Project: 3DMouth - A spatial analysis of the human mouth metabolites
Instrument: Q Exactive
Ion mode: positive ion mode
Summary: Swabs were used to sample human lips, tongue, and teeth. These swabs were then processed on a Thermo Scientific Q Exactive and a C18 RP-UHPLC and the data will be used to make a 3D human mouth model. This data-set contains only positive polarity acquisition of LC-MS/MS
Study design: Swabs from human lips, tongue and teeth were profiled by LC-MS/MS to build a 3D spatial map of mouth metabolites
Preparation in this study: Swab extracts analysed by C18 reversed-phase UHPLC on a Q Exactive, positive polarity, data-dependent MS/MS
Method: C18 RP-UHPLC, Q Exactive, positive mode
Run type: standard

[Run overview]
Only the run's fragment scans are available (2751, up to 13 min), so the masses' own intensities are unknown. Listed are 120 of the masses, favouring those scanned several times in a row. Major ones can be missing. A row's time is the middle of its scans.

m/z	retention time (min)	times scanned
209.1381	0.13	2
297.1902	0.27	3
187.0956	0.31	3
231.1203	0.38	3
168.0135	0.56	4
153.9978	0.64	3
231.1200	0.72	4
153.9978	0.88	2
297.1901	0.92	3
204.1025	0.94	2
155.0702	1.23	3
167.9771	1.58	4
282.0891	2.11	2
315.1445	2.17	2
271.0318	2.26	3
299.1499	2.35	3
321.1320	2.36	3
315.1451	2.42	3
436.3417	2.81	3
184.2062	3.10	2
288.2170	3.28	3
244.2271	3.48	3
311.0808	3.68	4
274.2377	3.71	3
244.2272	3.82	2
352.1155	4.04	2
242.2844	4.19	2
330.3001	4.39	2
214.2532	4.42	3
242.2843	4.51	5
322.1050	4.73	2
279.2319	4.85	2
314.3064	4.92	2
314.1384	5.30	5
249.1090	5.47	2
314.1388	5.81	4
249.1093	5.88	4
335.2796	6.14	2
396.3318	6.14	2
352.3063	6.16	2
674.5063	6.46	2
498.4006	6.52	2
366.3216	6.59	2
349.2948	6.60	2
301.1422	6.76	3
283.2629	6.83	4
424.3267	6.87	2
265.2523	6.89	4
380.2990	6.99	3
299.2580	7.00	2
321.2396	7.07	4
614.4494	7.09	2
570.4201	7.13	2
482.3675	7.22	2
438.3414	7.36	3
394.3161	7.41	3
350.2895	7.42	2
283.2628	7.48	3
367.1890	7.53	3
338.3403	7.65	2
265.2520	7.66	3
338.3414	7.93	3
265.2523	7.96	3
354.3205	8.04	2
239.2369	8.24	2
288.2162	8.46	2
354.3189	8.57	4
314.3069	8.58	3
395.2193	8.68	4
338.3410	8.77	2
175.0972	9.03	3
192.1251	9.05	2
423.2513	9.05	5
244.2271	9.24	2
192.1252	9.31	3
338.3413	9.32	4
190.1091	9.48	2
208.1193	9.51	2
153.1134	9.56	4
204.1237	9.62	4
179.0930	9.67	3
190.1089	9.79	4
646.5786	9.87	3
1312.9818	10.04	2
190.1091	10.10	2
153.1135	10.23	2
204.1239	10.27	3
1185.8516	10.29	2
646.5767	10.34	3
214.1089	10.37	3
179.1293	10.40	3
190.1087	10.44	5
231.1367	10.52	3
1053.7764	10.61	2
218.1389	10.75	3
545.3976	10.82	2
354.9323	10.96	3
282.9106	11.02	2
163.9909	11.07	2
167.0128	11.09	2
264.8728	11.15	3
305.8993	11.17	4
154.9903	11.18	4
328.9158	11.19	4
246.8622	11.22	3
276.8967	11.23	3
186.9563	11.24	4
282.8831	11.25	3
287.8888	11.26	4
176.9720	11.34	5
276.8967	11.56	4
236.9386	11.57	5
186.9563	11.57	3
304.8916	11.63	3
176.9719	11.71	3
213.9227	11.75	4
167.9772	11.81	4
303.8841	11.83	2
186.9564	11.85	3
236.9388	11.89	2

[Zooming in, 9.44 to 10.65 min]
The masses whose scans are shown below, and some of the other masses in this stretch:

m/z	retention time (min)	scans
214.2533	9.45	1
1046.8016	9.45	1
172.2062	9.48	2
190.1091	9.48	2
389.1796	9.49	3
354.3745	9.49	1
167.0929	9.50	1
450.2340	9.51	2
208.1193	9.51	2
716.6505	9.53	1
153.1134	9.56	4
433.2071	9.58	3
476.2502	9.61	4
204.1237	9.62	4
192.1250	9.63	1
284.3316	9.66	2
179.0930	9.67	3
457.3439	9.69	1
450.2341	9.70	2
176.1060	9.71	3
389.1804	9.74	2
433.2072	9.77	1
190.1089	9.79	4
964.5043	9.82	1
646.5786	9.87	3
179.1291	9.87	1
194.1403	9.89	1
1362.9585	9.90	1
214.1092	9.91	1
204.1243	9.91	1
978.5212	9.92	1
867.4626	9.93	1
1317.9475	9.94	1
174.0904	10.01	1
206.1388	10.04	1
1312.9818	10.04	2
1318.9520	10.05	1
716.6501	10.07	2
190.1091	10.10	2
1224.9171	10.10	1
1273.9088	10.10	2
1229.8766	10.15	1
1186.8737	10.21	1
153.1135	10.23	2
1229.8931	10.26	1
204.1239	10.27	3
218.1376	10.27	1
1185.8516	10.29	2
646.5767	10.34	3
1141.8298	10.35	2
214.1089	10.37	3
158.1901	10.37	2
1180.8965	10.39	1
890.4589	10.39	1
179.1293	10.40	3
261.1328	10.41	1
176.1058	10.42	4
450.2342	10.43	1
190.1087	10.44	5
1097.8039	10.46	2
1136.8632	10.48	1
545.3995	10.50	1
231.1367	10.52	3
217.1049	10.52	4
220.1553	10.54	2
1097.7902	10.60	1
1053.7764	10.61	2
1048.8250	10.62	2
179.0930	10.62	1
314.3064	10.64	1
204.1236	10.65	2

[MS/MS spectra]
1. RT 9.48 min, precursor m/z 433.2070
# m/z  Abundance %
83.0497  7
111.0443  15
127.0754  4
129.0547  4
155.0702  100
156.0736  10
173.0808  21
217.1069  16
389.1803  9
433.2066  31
[M+H]+ of C20H32O10; best candidate, uncertain: 1,4,7,14,17,20-hexaoxacyclohexacosane-8,13,21,26-tetrone, O=C1CCCCC(=O)OCCOCCOC(=O)CCCCC(=O)OCCOCCO1.
Peaks: 83.0497 C5H7O+ | 111.0443 C6H7O2+ | 127.0754 C7H11O2+ | 129.0547 C6H9O3+ | 173.0808 C8H13O4+ | 217.1069 C10H17O5+ | 389.1803 C18H29O9+ | 433.2066 precursor
Ranked candidates for C20H32O10 [M+H]+: 1,4,7,14,17,20-hexaoxacyclohexacosane-8,13,21,26-tetrone, O=C1CCCCC(=O)OCCOCCOC(=O)CCCCC(=O)OCCOCCO1 (67%) | none of these (33%)

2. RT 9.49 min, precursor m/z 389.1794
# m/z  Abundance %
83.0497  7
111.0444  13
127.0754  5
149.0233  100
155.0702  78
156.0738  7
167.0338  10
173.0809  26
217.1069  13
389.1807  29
[M+H]+ of C18H28O9; best candidate, uncertain: 1,4,7,14,17-pentaoxacyclotricosane-8,13,18,23-tetrone, O=C1CCCCC(=O)OCCOC(=O)CCCCC(=O)OCCOCCO1.
Peaks: 83.0497 C5H7O+ | 111.0444 C6H7O2+ | 127.0754 C7H11O2+ | 149.0233 C8H5O3+ | 167.0338 C8H7O4+ | 173.0809 C8H13O4+ | 217.1069 C10H17O5+ | 389.1807 precursor
Ranked candidates for C18H28O9 [M+H]+: 1,4,7,14,17-pentaoxacyclotricosane-8,13,18,23-tetrone, O=C1CCCCC(=O)OCCOC(=O)CCCCC(=O)OCCOCCO1 (65%) | none of these (35%)

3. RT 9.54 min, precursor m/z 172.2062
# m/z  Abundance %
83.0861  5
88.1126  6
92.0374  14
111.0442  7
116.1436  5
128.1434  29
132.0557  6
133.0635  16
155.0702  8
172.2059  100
Best ion formula, uncertain: C11H26N+. This scan alone may not settle the call.

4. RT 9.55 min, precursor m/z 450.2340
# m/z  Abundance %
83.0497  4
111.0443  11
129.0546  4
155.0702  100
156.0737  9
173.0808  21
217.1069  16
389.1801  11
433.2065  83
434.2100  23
[M+NH4]+ of C20H32O10, probably 1,4,7,14,17,20-hexaoxacyclohexacosane-8,13,21,26-tetrone, O=C1CCCCC(=O)OCCOCCOC(=O)CCCCC(=O)OCCOCCO1.
Peaks: 83.0497 C5H7O+ | 111.0443 C6H7O2+ | 173.0808 C8H13O4+ | 217.1069 C10H17O5+ | 389.1801 C18H29O9+ | 433.2065 C20H33O10+
Ranked candidates for C20H32O10 [M+NH4]+: 1,4,7,14,17,20-hexaoxacyclohexacosane-8,13,21,26-tetrone, O=C1CCCCC(=O)OCCOCCOC(=O)CCCCC(=O)OCCOCCO1 (74%) | none of these (26%)

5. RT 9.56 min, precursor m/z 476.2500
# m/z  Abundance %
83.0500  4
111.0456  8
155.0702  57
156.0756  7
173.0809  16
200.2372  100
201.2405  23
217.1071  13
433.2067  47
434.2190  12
Fragments with one fitting formula: 111.0456 C6H7O2+. Formula candidates: C22H38NO10+, score 0.37. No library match.

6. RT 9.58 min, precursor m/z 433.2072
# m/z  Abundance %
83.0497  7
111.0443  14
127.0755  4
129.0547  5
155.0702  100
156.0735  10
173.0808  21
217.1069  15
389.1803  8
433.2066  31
[M+H]+ of C20H32O10; best candidate, uncertain: 1,4,7,14,17,20-hexaoxacyclohexacosane-8,13,21,26-tetrone, O=C1CCCCC(=O)OCCOCCOC(=O)CCCCC(=O)OCCOCCO1. Likely class: Carboxylic acids and derivatives.
Peaks: 83.0497 C5H7O+ | 111.0443 C6H7O2+ | 127.0755 C7H11O2+ | 129.0547 C6H9O3+ | 173.0808 C8H13O4+ | 217.1069 C10H17O5+ | 389.1803 C18H29O9+ | 433.2066 precursor
Ranked candidates for C20H32O10 [M+H]+: 1,4,7,14,17,20-hexaoxacyclohexacosane-8,13,21,26-tetrone, O=C1CCCCC(=O)OCCOCCOC(=O)CCCCC(=O)OCCOCCO1 (67%) | none of these (33%)

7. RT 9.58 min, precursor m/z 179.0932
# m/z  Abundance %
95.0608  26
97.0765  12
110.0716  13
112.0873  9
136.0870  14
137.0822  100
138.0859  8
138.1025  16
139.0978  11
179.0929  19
Ion C8H11N4O+, likely [M+H]+ of C8H10N4O; structure open.
Peaks: 95.0608 C5H7N2+ | 97.0765 C5H9N2+ | 110.0716 C5H8N3+ | 112.0873 C5H10N3+ | 136.0870 C7H10N3+ | 137.0822 C6H9N4+ | 179.0929 precursor

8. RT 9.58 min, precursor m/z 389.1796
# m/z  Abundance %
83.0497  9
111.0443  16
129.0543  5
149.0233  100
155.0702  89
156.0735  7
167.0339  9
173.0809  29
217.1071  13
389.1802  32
[M+H]+ of C18H28O9; best candidate, uncertain: 1,4,7,14,17-pentaoxacyclotricosane-8,13,18,23-tetrone, O=C1CCCCC(=O)OCCOC(=O)CCCCC(=O)OCCOCCO1.
Peaks: 83.0497 C5H7O+ | 111.0443 C6H7O2+ | 129.0543 C6H9O3+ | 149.0233 C8H5O3+ | 167.0339 C8H7O4+ | 173.0809 C8H13O4+ | 217.1071 C10H17O5+ | 389.1802 precursor
Ranked candidates for C18H28O9 [M+H]+: 1,4,7,14,17-pentaoxacyclotricosane-8,13,18,23-tetrone, O=C1CCCCC(=O)OCCOC(=O)CCCCC(=O)OCCOCCO1 (65%) | none of these (35%)

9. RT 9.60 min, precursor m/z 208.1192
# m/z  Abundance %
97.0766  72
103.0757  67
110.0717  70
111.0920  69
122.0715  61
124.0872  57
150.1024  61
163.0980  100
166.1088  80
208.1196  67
Best ion formula, uncertain: C9H14N5O+. Another ion of the same compound would help confirm this.
Peaks: 97.0766 C5H9N2+ | 110.0717 C5H8N3+ | 111.0920 C6H11N2+ | 122.0715 C6H8N3+ | 124.0872 C6H10N3+ | 150.1024 C8H12N3+ | 163.0980 C8H11N4+ | 166.1088 C7H12N5+ | 208.1196 precursor

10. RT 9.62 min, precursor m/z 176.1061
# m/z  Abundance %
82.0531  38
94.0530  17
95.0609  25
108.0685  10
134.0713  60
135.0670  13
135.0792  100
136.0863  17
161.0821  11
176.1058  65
Fragments with one fitting formula: 134.0713 C7H8N3+. No confident formula. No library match.

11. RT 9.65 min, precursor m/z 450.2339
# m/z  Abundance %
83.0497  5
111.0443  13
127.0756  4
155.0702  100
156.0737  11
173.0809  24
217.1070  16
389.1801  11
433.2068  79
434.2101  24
[M+NH4]+ of C20H32O10, probably 1,4,7,14,17,20-hexaoxacyclohexacosane-8,13,21,26-tetrone, O=C1CCCCC(=O)OCCOCCOC(=O)CCCCC(=O)OCCOCCO1.
Peaks: 83.0497 C5H7O+ | 111.0443 C6H7O2+ | 173.0809 C8H13O4+ | 217.1070 C10H17O5+ | 389.1801 C18H29O9+ | 433.2068 C20H33O10+
Ranked candidates for C20H32O10 [M+NH4]+: 1,4,7,14,17,20-hexaoxacyclohexacosane-8,13,21,26-tetrone, O=C1CCCCC(=O)OCCOCCOC(=O)CCCCC(=O)OCCOCCO1 (74%) | none of these (26%)

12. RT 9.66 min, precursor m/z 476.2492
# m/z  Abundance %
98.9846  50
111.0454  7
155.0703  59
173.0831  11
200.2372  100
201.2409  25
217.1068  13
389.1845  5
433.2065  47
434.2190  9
Fragments with one fitting formula: 111.0454 C6H7O2+. Formula candidates: C20H39NNaO10+, score 0.18. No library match.

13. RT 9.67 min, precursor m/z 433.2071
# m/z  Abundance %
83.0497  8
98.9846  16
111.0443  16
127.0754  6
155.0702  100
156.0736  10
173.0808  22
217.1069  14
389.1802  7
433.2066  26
[M+H]+ of C20H32O10; best candidate, uncertain: 1,4,7,14,17,20-hexaoxacyclohexacosane-8,13,21,26-tetrone, O=C1CCCCC(=O)OCCOCCOC(=O)CCCCC(=O)OCCOCCO1.
Peaks: 83.0497 C5H7O+ | 111.0443 C6H7O2+ | 127.0754 C7H11O2+ | 173.0808 C8H13O4+ | 217.1069 C10H17O5+ | 389.1802 C18H29O9+ | 433.2066 precursor
Ranked candidates for C20H32O10 [M+H]+: 1,4,7,14,17,20-hexaoxacyclohexacosane-8,13,21,26-tetrone, O=C1CCCCC(=O)OCCOCCOC(=O)CCCCC(=O)OCCOCCO1 (67%) | none of these (33%)

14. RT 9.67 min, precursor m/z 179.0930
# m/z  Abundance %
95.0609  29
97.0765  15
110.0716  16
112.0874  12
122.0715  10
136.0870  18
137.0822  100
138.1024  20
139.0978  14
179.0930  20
Ion C8H11N4O+, likely [M+H]+ of C8H10N4O; structure open.
Peaks: 95.0609 C5H7N2+ | 97.0765 C5H9N2+ | 110.0716 C5H8N3+ | 112.0874 C5H10N3+ | 122.0715 C6H8N3+ | 136.0870 C7H10N3+ | 137.0822 C6H9N4+ | 179.0930 precursor

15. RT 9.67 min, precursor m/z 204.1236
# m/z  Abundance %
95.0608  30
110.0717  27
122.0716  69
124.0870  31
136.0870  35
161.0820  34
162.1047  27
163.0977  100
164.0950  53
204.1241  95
Ion formula C10H14N5+; adduct and structure open. This scan alone may not settle the call.
Peaks: 95.0608 C5H7N2+ | 110.0717 C5H8N3+ | 122.0716 C6H8N3+ | 124.0870 C6H10N3+ | 136.0870 C7H10N3+ | 161.0820 C8H9N4+ | 163.0977 C8H11N4+ | 164.0950 C7H10N5+ | 204.1241 precursor

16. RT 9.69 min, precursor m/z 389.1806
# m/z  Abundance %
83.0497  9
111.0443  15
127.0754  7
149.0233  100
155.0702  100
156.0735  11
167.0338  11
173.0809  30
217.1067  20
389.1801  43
[M+H]+ of C18H28O9; best candidate, uncertain: 1,4,7,14,17-pentaoxacyclotricosane-8,13,18,23-tetrone, O=C1CCCCC(=O)OCCOC(=O)CCCCC(=O)OCCOCCO1.
Peaks: 83.0497 C5H7O+ | 111.0443 C6H7O2+ | 127.0754 C7H11O2+ | 149.0233 C8H5O3+ | 167.0338 C8H7O4+ | 173.0809 C8H13O4+ | 389.1801 precursor
Ranked candidates for C18H28O9 [M+H]+: 1,4,7,14,17-pentaoxacyclotricosane-8,13,18,23-tetrone, O=C1CCCCC(=O)OCCOC(=O)CCCCC(=O)OCCOCCO1 (65%) | none of these (35%)

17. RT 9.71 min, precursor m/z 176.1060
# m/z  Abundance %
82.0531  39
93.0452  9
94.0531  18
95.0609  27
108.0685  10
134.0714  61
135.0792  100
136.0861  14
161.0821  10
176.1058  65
Fragments with one fitting formula: 134.0714 C7H8N3+. No confident formula. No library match.

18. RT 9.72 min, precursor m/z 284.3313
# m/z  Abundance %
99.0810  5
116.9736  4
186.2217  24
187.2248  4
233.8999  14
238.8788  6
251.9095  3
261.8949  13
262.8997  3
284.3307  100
Best ion formula, uncertain: C19H42N+. This scan alone may not settle the call.

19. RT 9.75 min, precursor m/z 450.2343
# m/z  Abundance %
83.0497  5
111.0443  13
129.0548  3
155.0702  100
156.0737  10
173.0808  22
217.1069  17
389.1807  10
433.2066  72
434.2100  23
[M+NH4]+ of C20H32O10, probably 1,4,7,14,17,20-hexaoxacyclohexacosane-8,13,21,26-tetrone, O=C1CCCCC(=O)OCCOCCOC(=O)CCCCC(=O)OCCOCCO1.
Peaks: 83.0497 C5H7O+ | 111.0443 C6H7O2+ | 173.0808 C8H13O4+ | 217.1069 C10H17O5+ | 389.1807 C18H29O9+ | 433.2066 C20H33O10+
Ranked candidates for C20H32O10 [M+NH4]+: 1,4,7,14,17,20-hexaoxacyclohexacosane-8,13,21,26-tetrone, O=C1CCCCC(=O)OCCOCCOC(=O)CCCCC(=O)OCCOCCO1 (74%) | none of these (26%)

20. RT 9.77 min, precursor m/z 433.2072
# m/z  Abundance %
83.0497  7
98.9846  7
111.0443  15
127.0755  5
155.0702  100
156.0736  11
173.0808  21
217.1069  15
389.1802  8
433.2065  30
[M+H]+ of C20H32O10; best candidate, uncertain: 1,4,7,14,17,20-hexaoxacyclohexacosane-8,13,21,26-tetrone, O=C1CCCCC(=O)OCCOCCOC(=O)CCCCC(=O)OCCOCCO1.
Peaks: 83.0497 C5H7O+ | 111.0443 C6H7O2+ | 127.0755 C7H11O2+ | 173.0808 C8H13O4+ | 217.1069 C10H17O5+ | 389.1802 C18H29O9+ | 433.2065 precursor
Ranked candidates for C20H32O10 [M+H]+: 1,4,7,14,17,20-hexaoxacyclohexacosane-8,13,21,26-tetrone, O=C1CCCCC(=O)OCCOCCOC(=O)CCCCC(=O)OCCOCCO1 (67%) | none of these (33%)

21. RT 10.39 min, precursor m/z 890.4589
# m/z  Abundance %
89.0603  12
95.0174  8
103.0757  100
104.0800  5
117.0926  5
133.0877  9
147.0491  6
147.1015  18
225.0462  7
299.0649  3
Fragments with one fitting formula: 117.0926 C6H13O2+, 89.0603 C4H9O2+. No confident formula. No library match.

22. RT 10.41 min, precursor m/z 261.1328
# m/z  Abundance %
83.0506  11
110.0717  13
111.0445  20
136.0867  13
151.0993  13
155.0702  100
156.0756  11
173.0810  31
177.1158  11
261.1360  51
Fragments with one fitting formula: 83.0506 C5H7O+. Formula candidates: C12H21O6+, score 0.14. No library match.

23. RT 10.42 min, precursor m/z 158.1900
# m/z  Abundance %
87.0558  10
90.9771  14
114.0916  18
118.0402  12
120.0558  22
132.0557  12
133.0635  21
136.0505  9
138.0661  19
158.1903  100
No confident formula. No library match.

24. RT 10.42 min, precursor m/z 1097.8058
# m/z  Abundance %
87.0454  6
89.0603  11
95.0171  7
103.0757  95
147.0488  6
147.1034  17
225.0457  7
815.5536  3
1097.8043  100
Fragments with one fitting formula: 89.0603 C4H9O2+, 87.0454 C4H7O2+. No confident formula. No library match.

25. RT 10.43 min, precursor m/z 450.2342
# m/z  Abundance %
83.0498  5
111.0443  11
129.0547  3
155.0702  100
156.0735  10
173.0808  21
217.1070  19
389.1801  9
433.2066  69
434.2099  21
[M+NH4]+ of C20H32O10, probably 1,4,7,14,17,20-hexaoxacyclohexacosane-8,13,21,26-tetrone, O=C1CCCCC(=O)OCCOCCOC(=O)CCCCC(=O)OCCOCCO1.
Peaks: 83.0498 C5H7O+ | 111.0443 C6H7O2+ | 173.0808 C8H13O4+ | 217.1070 C10H17O5+ | 389.1801 C18H29O9+ | 433.2066 C20H33O10+
Ranked candidates for C20H32O10 [M+NH4]+: 1,4,7,14,17,20-hexaoxacyclohexacosane-8,13,21,26-tetrone, O=C1CCCCC(=O)OCCOCCOC(=O)CCCCC(=O)OCCOCCO1 (74%) | none of these (26%)

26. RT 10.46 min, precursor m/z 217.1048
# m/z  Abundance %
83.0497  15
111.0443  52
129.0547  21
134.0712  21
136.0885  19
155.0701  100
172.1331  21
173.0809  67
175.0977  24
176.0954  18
No confident formula. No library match.

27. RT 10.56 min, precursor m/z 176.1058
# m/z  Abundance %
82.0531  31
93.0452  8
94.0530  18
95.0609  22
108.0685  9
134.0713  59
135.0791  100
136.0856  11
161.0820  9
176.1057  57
Fragments with one fitting formula: 134.0713 C7H8N3+. No confident formula. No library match.

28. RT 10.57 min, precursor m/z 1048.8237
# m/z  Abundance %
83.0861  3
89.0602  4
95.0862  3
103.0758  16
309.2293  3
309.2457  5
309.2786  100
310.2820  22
Ion C58H114NO14+, likely [M+NH4]+ of C58H110O14; structure open.
Peaks: 103.0758 C5H11O2+ | 309.2457 C19H33O3+ | 309.2786 C20H37O2+
Ranked candidates for C58H110O14 [M+NH4]+: CCCCCCCCC=CCCCCCCCC(=O)OCCOCCOCCOCCOCCOCCOCCOCCOCCOCCOCCOC(=O)CCCCCCCC=CCCCCCCCC (in silico) (20%) | none of these (80%)

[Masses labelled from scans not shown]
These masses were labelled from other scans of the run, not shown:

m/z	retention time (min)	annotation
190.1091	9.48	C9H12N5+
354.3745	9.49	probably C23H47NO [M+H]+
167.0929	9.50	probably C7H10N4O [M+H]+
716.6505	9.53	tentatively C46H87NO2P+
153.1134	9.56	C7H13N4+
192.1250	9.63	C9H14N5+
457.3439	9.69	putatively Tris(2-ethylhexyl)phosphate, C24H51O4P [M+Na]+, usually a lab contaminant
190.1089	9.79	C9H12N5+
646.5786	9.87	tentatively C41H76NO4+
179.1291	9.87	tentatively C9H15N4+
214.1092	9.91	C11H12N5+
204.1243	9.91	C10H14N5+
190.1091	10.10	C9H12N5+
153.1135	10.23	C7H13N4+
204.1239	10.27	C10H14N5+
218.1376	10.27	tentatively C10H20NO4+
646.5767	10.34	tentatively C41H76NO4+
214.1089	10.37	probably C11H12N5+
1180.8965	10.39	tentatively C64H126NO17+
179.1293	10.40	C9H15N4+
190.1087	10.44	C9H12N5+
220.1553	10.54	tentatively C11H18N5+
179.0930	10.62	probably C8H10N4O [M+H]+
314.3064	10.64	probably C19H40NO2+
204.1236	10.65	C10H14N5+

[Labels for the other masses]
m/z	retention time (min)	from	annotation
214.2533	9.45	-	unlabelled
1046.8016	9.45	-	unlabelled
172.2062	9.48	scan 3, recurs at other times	tentatively C11H26N+ (perhaps background, or a peak's tail)
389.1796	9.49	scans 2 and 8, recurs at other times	tentatively 1,4,7,14,17-pentaoxacyclotricosane-8,13,18,23-tetrone, C18H28O9 [M+H]+, usually a lab contaminant (perhaps background, or a peak's tail)
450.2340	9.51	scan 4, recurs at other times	likely 1,4,7,14,17,20-hexaoxacyclohexacosane-8,13,21,26-tetrone, C20H32O10 [M+NH4]+, usually a lab contaminant (perhaps background, or a peak's tail)
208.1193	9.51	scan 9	tentatively C9H14N5O+
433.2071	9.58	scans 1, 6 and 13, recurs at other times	tentatively 1,4,7,14,17,20-hexaoxacyclohexacosane-8,13,21,26-tetrone, C20H32O10 [M+H]+, usually a lab contaminant (perhaps background, or a peak's tail)
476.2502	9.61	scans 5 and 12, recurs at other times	unlabelled (perhaps background, or a peak's tail)
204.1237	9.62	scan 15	probably C10H14N5+
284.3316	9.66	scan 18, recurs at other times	tentatively C19H42N+ (perhaps background, or a peak's tail)
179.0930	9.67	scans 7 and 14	probably C8H10N4O [M+H]+
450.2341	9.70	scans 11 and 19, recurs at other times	likely 1,4,7,14,17,20-hexaoxacyclohexacosane-8,13,21,26-tetrone, C20H32O10 [M+NH4]+, usually a lab contaminant (perhaps background, or a peak's tail)
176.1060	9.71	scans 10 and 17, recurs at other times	unlabelled (perhaps background, or a peak's tail)
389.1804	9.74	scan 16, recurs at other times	tentatively 1,4,7,14,17-pentaoxacyclotricosane-8,13,18,23-tetrone, C18H28O9 [M+H]+, usually a lab contaminant (perhaps background, or a peak's tail)
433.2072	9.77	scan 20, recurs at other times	tentatively 1,4,7,14,17,20-hexaoxacyclohexacosane-8,13,21,26-tetrone, C20H32O10 [M+H]+, usually a lab contaminant (perhaps background, or a peak's tail)
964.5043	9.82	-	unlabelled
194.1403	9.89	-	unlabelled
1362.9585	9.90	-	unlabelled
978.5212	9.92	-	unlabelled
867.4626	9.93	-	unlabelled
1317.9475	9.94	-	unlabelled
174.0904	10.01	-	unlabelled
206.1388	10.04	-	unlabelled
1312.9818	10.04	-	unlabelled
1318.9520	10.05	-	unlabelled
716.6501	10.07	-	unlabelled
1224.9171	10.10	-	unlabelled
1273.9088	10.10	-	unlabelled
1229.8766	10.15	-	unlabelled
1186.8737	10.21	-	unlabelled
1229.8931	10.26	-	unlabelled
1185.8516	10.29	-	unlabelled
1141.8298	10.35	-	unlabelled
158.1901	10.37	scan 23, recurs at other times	unlabelled (perhaps background, or a peak's tail)
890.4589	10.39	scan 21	unlabelled
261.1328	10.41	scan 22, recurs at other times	unlabelled (perhaps background, or a peak's tail)
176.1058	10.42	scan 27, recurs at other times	unlabelled (perhaps background, or a peak's tail)
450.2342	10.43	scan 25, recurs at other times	likely 1,4,7,14,17,20-hexaoxacyclohexacosane-8,13,21,26-tetrone, C20H32O10 [M+NH4]+, usually a lab contaminant (perhaps background, or a peak's tail)
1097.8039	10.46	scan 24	unlabelled
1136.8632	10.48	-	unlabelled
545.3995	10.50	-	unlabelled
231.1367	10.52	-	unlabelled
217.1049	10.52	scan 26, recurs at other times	unlabelled (perhaps background, or a peak's tail)
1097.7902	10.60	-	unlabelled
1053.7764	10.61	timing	probably [M+Na]+ of the molecule that gives 1048.8250 (C58H110O14)
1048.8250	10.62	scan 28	probably C58H110O14 [M+NH4]+

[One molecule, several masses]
- At 10.62 min, 2 masses probably come from one molecule, C58H110O14: 1048.8250 [M+NH4]+ and 1053.7764 [M+Na]+.